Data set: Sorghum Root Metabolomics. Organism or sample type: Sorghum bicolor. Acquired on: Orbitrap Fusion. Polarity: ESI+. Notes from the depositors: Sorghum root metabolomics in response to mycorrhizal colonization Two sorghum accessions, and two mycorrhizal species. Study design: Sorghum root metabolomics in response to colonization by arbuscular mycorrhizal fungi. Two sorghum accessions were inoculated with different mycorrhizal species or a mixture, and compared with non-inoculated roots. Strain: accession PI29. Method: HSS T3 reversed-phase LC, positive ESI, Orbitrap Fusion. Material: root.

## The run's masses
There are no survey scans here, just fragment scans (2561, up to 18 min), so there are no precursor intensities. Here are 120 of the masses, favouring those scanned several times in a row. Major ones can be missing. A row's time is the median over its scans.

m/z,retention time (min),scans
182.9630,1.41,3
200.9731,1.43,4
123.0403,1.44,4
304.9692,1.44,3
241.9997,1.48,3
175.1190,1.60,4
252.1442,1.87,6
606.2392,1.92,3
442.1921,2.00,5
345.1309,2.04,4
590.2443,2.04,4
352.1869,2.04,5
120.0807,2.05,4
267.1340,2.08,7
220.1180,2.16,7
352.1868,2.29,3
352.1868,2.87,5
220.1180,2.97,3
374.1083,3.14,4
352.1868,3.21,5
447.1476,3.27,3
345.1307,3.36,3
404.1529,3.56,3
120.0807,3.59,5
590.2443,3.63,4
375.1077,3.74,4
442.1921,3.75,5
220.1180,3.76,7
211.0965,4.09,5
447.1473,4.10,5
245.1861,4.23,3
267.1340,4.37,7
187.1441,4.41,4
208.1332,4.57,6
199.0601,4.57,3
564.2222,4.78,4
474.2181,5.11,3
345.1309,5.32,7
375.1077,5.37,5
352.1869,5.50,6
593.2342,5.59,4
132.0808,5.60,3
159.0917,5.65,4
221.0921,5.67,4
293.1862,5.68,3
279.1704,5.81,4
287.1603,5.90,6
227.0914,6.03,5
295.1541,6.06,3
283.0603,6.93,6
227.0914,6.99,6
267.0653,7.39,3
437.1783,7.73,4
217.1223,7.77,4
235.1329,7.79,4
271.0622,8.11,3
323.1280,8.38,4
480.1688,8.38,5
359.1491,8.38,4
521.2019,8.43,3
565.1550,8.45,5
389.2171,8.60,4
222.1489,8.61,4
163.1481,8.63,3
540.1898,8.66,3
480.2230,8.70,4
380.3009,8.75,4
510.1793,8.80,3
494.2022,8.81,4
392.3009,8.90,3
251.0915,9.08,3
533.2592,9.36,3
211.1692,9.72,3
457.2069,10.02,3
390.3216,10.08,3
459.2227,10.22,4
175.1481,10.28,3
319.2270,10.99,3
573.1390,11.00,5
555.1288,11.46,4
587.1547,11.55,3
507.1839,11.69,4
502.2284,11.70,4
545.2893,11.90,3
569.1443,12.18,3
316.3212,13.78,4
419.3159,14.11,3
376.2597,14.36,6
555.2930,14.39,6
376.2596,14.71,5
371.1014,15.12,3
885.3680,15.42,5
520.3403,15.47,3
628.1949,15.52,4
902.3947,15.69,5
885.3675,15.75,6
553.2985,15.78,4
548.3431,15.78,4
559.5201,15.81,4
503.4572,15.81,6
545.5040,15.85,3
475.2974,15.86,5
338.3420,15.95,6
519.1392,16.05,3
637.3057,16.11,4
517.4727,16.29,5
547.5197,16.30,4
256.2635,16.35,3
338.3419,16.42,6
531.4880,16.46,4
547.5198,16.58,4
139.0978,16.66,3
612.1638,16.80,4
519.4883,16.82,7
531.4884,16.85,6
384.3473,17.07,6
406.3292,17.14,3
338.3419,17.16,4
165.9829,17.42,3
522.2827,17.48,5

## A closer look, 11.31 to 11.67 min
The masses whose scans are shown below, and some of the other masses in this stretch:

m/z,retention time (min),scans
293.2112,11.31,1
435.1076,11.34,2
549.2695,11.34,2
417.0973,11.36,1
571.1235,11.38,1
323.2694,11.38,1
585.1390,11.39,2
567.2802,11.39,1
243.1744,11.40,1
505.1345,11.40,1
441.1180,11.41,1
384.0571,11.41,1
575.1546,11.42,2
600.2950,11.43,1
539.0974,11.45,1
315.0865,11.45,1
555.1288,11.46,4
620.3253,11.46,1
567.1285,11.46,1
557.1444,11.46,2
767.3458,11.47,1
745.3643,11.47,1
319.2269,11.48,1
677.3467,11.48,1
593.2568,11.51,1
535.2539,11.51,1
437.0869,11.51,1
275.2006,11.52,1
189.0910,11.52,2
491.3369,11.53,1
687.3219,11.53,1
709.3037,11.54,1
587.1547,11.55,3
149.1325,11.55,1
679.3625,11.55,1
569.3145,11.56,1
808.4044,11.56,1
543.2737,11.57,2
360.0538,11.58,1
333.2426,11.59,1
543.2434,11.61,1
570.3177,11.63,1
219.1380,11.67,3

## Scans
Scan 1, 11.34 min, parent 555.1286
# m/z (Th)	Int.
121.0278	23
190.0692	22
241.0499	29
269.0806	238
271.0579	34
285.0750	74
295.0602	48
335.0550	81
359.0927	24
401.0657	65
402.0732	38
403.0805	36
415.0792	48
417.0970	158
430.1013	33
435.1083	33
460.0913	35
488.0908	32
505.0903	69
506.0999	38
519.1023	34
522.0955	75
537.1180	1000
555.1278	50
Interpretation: C31H23O10+; most likely C31H22O10 as [M+H]+. No structure assigned.

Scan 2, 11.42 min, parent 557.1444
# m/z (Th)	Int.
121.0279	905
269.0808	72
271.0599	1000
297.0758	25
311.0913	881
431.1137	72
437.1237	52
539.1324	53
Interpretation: C31H25O10+; most likely C31H24O10 as [M+H]+. No structure assigned.
Assigned peaks: m/z 121.0279 C7H5O2+; m/z 269.0808 C16H13O4+; m/z 271.0599 C15H11O5+; m/z 311.0913 C18H15O5+; m/z 539.1324 C31H23O9+

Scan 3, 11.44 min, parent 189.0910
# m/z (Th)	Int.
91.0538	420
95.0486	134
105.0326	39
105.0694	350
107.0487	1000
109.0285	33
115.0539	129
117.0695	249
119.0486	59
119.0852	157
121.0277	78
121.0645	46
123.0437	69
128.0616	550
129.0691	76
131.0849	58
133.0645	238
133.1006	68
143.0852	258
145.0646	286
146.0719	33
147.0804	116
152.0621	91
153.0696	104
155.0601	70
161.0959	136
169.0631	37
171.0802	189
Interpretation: Composition C12H13O2+; not identified further.
Assigned peaks: m/z 91.0538 C7H7+; m/z 95.0486 C6H7O+; m/z 105.0694 C8H9+; m/z 107.0487 C7H7O+; m/z 115.0539 C9H7+; m/z 117.0695 C9H9+; m/z 119.0486 C8H7O+; m/z 119.0852 C9H11+; m/z 121.0277 C7H5O2+; m/z 121.0645 C8H9O+; m/z 123.0437 C7H7O2+; m/z 128.0616 C10H8+•; m/z 129.0691 C10H9+; m/z 131.0849 C10H11+; m/z 133.0645 C9H9O+; m/z 133.1006 C10H13+; m/z 143.0852 C11H11+; m/z 145.0646 C10H9O+; m/z 147.0804 C10H11O+; m/z 153.0696 C12H9+; m/z 161.0959 C11H13O+; m/z 171.0802 C12H11O+

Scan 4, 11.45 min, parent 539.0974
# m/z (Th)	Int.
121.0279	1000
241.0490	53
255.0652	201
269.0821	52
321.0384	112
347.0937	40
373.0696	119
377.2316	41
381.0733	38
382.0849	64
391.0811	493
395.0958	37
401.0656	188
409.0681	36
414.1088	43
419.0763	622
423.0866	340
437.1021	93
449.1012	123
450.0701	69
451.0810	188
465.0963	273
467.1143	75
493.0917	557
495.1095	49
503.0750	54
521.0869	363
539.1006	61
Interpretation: C30H19O10+; most likely C30H18O10 as [M+H]+. No structure assigned.

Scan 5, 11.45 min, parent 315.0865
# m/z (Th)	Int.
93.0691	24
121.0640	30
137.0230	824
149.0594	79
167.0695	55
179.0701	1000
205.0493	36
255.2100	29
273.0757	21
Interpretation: C17H15O6+; most likely C17H14O6 as [M+H]+. No structure assigned.
Assigned peaks: m/z 137.0230 C7H5O3+; m/z 149.0594 C9H9O2+; m/z 167.0695 C9H11O3+; m/z 179.0701 C10H11O3+

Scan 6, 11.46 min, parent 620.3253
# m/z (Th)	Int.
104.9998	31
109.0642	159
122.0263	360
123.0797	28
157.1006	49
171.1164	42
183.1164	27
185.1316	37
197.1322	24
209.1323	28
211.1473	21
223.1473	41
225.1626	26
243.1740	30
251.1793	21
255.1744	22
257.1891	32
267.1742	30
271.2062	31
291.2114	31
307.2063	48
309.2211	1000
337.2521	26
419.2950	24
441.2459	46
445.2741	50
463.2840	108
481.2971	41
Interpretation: Tentative composition C33H50NO8S+.
Assigned peaks: m/z 109.0642 C7H9O+; m/z 122.0263 C3H8NO2S+; m/z 157.1006 C12H13+; m/z 171.1164 C13H15+; m/z 223.1473 C17H19+; m/z 309.2211 C22H29O+; m/z 441.2459 C23H37O8+; m/z 463.2840 C30H39O4+; m/z 481.2971 C27H45O5S+

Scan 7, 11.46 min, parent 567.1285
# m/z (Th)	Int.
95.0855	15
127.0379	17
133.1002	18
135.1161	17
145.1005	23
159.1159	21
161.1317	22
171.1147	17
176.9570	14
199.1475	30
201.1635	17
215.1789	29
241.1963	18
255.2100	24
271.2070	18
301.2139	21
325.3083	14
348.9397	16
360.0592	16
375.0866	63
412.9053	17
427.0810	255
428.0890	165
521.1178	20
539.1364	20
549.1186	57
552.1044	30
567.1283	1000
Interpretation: Tentative composition C32H23O10+.

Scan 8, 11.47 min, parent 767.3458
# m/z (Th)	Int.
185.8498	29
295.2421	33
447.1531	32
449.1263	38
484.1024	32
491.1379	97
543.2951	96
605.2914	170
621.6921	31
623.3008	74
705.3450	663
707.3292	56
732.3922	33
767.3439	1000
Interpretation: Tentative composition C36H56NaO16+.
Assigned peaks: m/z 491.1379 C20H27O14+; m/z 605.2914 C30H46NaO11+; m/z 623.3008 C30H48NaO12+; m/z 705.3450 C35H54NaO13+; m/z 767.3439 C36H56NaO16+ precursor

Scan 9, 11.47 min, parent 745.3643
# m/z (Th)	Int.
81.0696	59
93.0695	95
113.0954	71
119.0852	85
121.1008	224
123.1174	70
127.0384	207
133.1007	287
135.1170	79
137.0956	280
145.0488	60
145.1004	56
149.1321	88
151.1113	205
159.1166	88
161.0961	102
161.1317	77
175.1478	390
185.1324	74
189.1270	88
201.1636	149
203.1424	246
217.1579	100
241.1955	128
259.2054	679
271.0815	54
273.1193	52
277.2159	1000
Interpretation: Tentative composition C36H57O16+.
Assigned peaks: m/z 81.0696 C6H9+; m/z 93.0695 C7H9+; m/z 113.0954 C7H13O+; m/z 119.0852 C9H11+; m/z 121.1008 C9H13+; m/z 127.0384 C6H7O3+; m/z 133.1007 C10H13+; m/z 135.1170 C10H15+; m/z 137.0956 C9H13O+; m/z 145.0488 C6H9O4+; m/z 145.1004 C11H13+; m/z 149.1321 C11H17+; m/z 151.1113 C10H15O+; m/z 159.1166 C12H15+; m/z 161.0961 C11H13O+; m/z 161.1317 C12H17+; m/z 175.1478 C13H19+; m/z 185.1324 C14H17+; m/z 189.1270 C13H17O+; m/z 201.1636 C15H21+; m/z 203.1424 C14H19O+; m/z 217.1579 C15H21O+; m/z 259.2054 C18H27O+; m/z 277.2159 C18H29O2+

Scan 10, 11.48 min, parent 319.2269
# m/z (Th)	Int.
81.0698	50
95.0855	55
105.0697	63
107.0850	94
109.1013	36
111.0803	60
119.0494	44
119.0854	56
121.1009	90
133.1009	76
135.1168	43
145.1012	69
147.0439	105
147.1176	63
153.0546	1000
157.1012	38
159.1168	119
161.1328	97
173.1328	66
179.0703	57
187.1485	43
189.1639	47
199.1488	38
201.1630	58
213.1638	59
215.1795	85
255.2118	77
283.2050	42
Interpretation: C20H31O3+; most likely C20H30O3 as [M+H]+. No structure assigned.
Assigned peaks: m/z 81.0698 C6H9+; m/z 95.0855 C7H11+; m/z 105.0697 C8H9+; m/z 107.0850 C8H11+; m/z 111.0803 C7H11O+; m/z 119.0494 C8H7O+; m/z 119.0854 C9H11+; m/z 121.1009 C9H13+; m/z 133.1009 C10H13+; m/z 135.1168 C10H15+; m/z 145.1012 C11H13+; m/z 147.0439 C9H7O2+; m/z 153.0546 C8H9O3+; m/z 159.1168 C12H15+; m/z 161.1328 C12H17+; m/z 173.1328 C13H17+; m/z 179.0703 C10H11O3+; m/z 187.1485 C14H19+; m/z 189.1639 C14H21+; m/z 201.1630 C15H21+; m/z 213.1638 C16H21+; m/z 215.1795 C16H23+; m/z 283.2050 C20H27O+

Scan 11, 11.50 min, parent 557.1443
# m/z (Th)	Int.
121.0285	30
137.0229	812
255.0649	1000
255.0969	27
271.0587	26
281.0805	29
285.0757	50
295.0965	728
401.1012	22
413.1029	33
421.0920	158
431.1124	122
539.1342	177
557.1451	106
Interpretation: C31H25O10+; most likely C31H24O10 as [M+H]+. No structure assigned.
Assigned peaks: m/z 137.0229 C7H5O3+; m/z 255.0649 C15H11O4+; m/z 285.0757 C16H13O5+; m/z 295.0965 C18H15O4+; m/z 557.1451 C31H25O10+ precursor

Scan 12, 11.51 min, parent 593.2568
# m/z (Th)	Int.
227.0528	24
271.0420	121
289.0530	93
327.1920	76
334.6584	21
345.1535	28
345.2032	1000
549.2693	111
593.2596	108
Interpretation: C28H42NaO12+; most likely C28H42O12 as [M+Na]+. No structure assigned.
Assigned peaks: m/z 271.0420 C9H12NaO8+; m/z 327.1920 C19H28NaO3+; m/z 345.2032 C19H30NaO4+; m/z 593.2596 C28H42NaO12+ precursor

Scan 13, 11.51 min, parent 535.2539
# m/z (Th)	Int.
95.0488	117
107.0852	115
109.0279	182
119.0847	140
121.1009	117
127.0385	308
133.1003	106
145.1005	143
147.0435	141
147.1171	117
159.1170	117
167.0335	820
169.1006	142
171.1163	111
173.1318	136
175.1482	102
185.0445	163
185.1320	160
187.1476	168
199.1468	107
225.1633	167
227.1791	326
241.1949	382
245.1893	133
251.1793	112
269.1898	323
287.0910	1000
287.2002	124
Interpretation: Composition C28H39O10+; not identified further.
Assigned peaks: m/z 95.0488 C6H7O+; m/z 107.0852 C8H11+; m/z 109.0279 C6H5O2+; m/z 119.0847 C9H11+; m/z 121.1009 C9H13+; m/z 127.0385 C6H7O3+; m/z 133.1003 C10H13+; m/z 145.1005 C11H13+; m/z 147.0435 C9H7O2+; m/z 147.1171 C11H15+; m/z 159.1170 C12H15+; m/z 167.0335 C8H7O4+; m/z 169.1006 C13H13+; m/z 171.1163 C13H15+; m/z 173.1318 C13H17+; m/z 175.1482 C13H19+; m/z 185.0445 C8H9O5+; m/z 185.1320 C14H17+; m/z 187.1476 C14H19+; m/z 199.1468 C15H19+; m/z 225.1633 C17H21+; m/z 227.1791 C17H23+; m/z 241.1949 C18H25+; m/z 245.1893 C17H25O+; m/z 251.1793 C19H23+; m/z 269.1898 C19H25O+; m/z 287.0910 C16H15O5+; m/z 287.2002 C19H27O2+

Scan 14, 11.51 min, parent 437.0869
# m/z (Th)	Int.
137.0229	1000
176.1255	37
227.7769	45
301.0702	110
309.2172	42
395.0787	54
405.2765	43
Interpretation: Tentative composition C23H17O9+.
Assigned peaks: m/z 137.0229 C7H5O3+; m/z 301.0702 C16H13O6+

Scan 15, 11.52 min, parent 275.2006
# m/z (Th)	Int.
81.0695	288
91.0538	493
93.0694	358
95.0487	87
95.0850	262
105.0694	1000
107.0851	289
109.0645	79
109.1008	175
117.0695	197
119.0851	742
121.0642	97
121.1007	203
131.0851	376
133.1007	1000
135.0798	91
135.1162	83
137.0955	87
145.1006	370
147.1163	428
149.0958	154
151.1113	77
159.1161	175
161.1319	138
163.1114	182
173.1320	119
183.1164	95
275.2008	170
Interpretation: Composition C18H27O2+; not identified further. Class: Fatty Acyls.
Assigned peaks: m/z 81.0695 C6H9+; m/z 91.0538 C7H7+; m/z 93.0694 C7H9+; m/z 95.0487 C6H7O+; m/z 95.0850 C7H11+; m/z 105.0694 C8H9+; m/z 107.0851 C8H11+; m/z 109.0645 C7H9O+; m/z 109.1008 C8H13+; m/z 117.0695 C9H9+; m/z 119.0851 C9H11+; m/z 121.0642 C8H9O+; m/z 121.1007 C9H13+; m/z 131.0851 C10H11+; m/z 133.1007 C10H13+; m/z 135.0798 C9H11O+; m/z 135.1162 C10H15+; m/z 137.0955 C9H13O+; m/z 145.1006 C11H13+; m/z 147.1163 C11H15+; m/z 149.0958 C10H13O+; m/z 151.1113 C10H15O+; m/z 159.1161 C12H15+; m/z 161.1319 C12H17+; m/z 163.1114 C11H15O+; m/z 173.1320 C13H17+; m/z 275.2008 C18H27O2+ precursor

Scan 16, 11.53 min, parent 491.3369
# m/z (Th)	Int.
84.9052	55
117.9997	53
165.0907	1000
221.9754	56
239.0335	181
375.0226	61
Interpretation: Tentative composition C29H47O6+.
Assigned peaks: m/z 165.0907 C10H13O2+

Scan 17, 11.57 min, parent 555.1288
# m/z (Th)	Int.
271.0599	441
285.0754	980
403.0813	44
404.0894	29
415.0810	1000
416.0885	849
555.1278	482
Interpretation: C31H23O10+; most likely C31H22O10 as [M+H]+. No structure assigned. This scan alone may not settle the call.
Assigned peaks: m/z 271.0599 C15H11O5+; m/z 285.0754 C16H13O5+; m/z 415.0810 C24H15O7+; m/z 416.0885 C24H16O7+•; m/z 555.1278 C31H23O10+ precursor

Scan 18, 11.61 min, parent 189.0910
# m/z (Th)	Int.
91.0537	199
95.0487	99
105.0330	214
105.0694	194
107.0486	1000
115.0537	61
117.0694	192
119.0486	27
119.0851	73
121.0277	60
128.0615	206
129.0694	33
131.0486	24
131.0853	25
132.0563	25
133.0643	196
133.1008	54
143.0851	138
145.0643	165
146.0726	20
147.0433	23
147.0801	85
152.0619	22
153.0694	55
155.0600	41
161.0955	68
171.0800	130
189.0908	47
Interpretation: Composition C12H13O2+; not identified further.
Assigned peaks: m/z 91.0537 C7H7+; m/z 95.0487 C6H7O+; m/z 105.0330 C7H5O+; m/z 105.0694 C8H9+; m/z 107.0486 C7H7O+; m/z 115.0537 C9H7+; m/z 117.0694 C9H9+; m/z 119.0851 C9H11+; m/z 121.0277 C7H5O2+; m/z 128.0615 C10H8+•; m/z 133.0643 C9H9O+; m/z 133.1008 C10H13+; m/z 143.0851 C11H11+; m/z 145.0643 C10H9O+; m/z 147.0801 C10H11O+; m/z 153.0694 C12H9+; m/z 161.0955 C11H13O+; m/z 171.0800 C12H11O+; m/z 189.0908 C12H13O2+ precursor

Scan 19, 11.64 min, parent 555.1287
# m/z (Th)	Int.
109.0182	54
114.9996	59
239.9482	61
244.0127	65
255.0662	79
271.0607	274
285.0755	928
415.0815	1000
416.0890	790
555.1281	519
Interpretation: Tentative composition C31H23O10+. This scan alone may not settle the call.

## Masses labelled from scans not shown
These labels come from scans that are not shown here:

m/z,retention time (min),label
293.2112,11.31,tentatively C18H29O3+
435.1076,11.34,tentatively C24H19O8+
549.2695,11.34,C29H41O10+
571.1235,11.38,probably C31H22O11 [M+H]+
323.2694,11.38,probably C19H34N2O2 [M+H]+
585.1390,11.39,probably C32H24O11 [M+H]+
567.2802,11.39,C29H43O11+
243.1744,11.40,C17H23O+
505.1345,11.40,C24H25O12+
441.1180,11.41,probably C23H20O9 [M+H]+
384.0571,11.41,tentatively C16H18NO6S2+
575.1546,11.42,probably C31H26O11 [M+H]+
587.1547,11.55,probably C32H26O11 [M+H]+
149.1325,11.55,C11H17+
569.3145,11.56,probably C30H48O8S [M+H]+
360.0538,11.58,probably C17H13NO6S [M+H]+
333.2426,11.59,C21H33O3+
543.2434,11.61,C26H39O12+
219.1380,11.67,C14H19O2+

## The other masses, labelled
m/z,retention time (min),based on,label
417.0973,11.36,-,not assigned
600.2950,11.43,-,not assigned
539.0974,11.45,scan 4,probably C30H18O10 [M+H]+
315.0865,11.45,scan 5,probably C17H14O6 [M+H]+
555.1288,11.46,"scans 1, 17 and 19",probably C31H22O10 [M+H]+
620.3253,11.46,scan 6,tentatively C33H50NO8S+
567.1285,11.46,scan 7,tentatively C32H23O10+
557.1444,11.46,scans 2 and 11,probably C31H24O10 [M+H]+
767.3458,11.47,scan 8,tentatively C36H56NaO16+
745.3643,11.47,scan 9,tentatively C36H57O16+
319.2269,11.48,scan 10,probably C20H30O3 [M+H]+
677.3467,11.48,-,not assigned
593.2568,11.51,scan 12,probably C28H42O12 [M+Na]+
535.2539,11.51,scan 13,C28H39O10+
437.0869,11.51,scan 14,tentatively C23H17O9+
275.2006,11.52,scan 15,C18H27O2+
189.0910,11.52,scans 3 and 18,C12H13O2+
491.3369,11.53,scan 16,tentatively C29H47O6+
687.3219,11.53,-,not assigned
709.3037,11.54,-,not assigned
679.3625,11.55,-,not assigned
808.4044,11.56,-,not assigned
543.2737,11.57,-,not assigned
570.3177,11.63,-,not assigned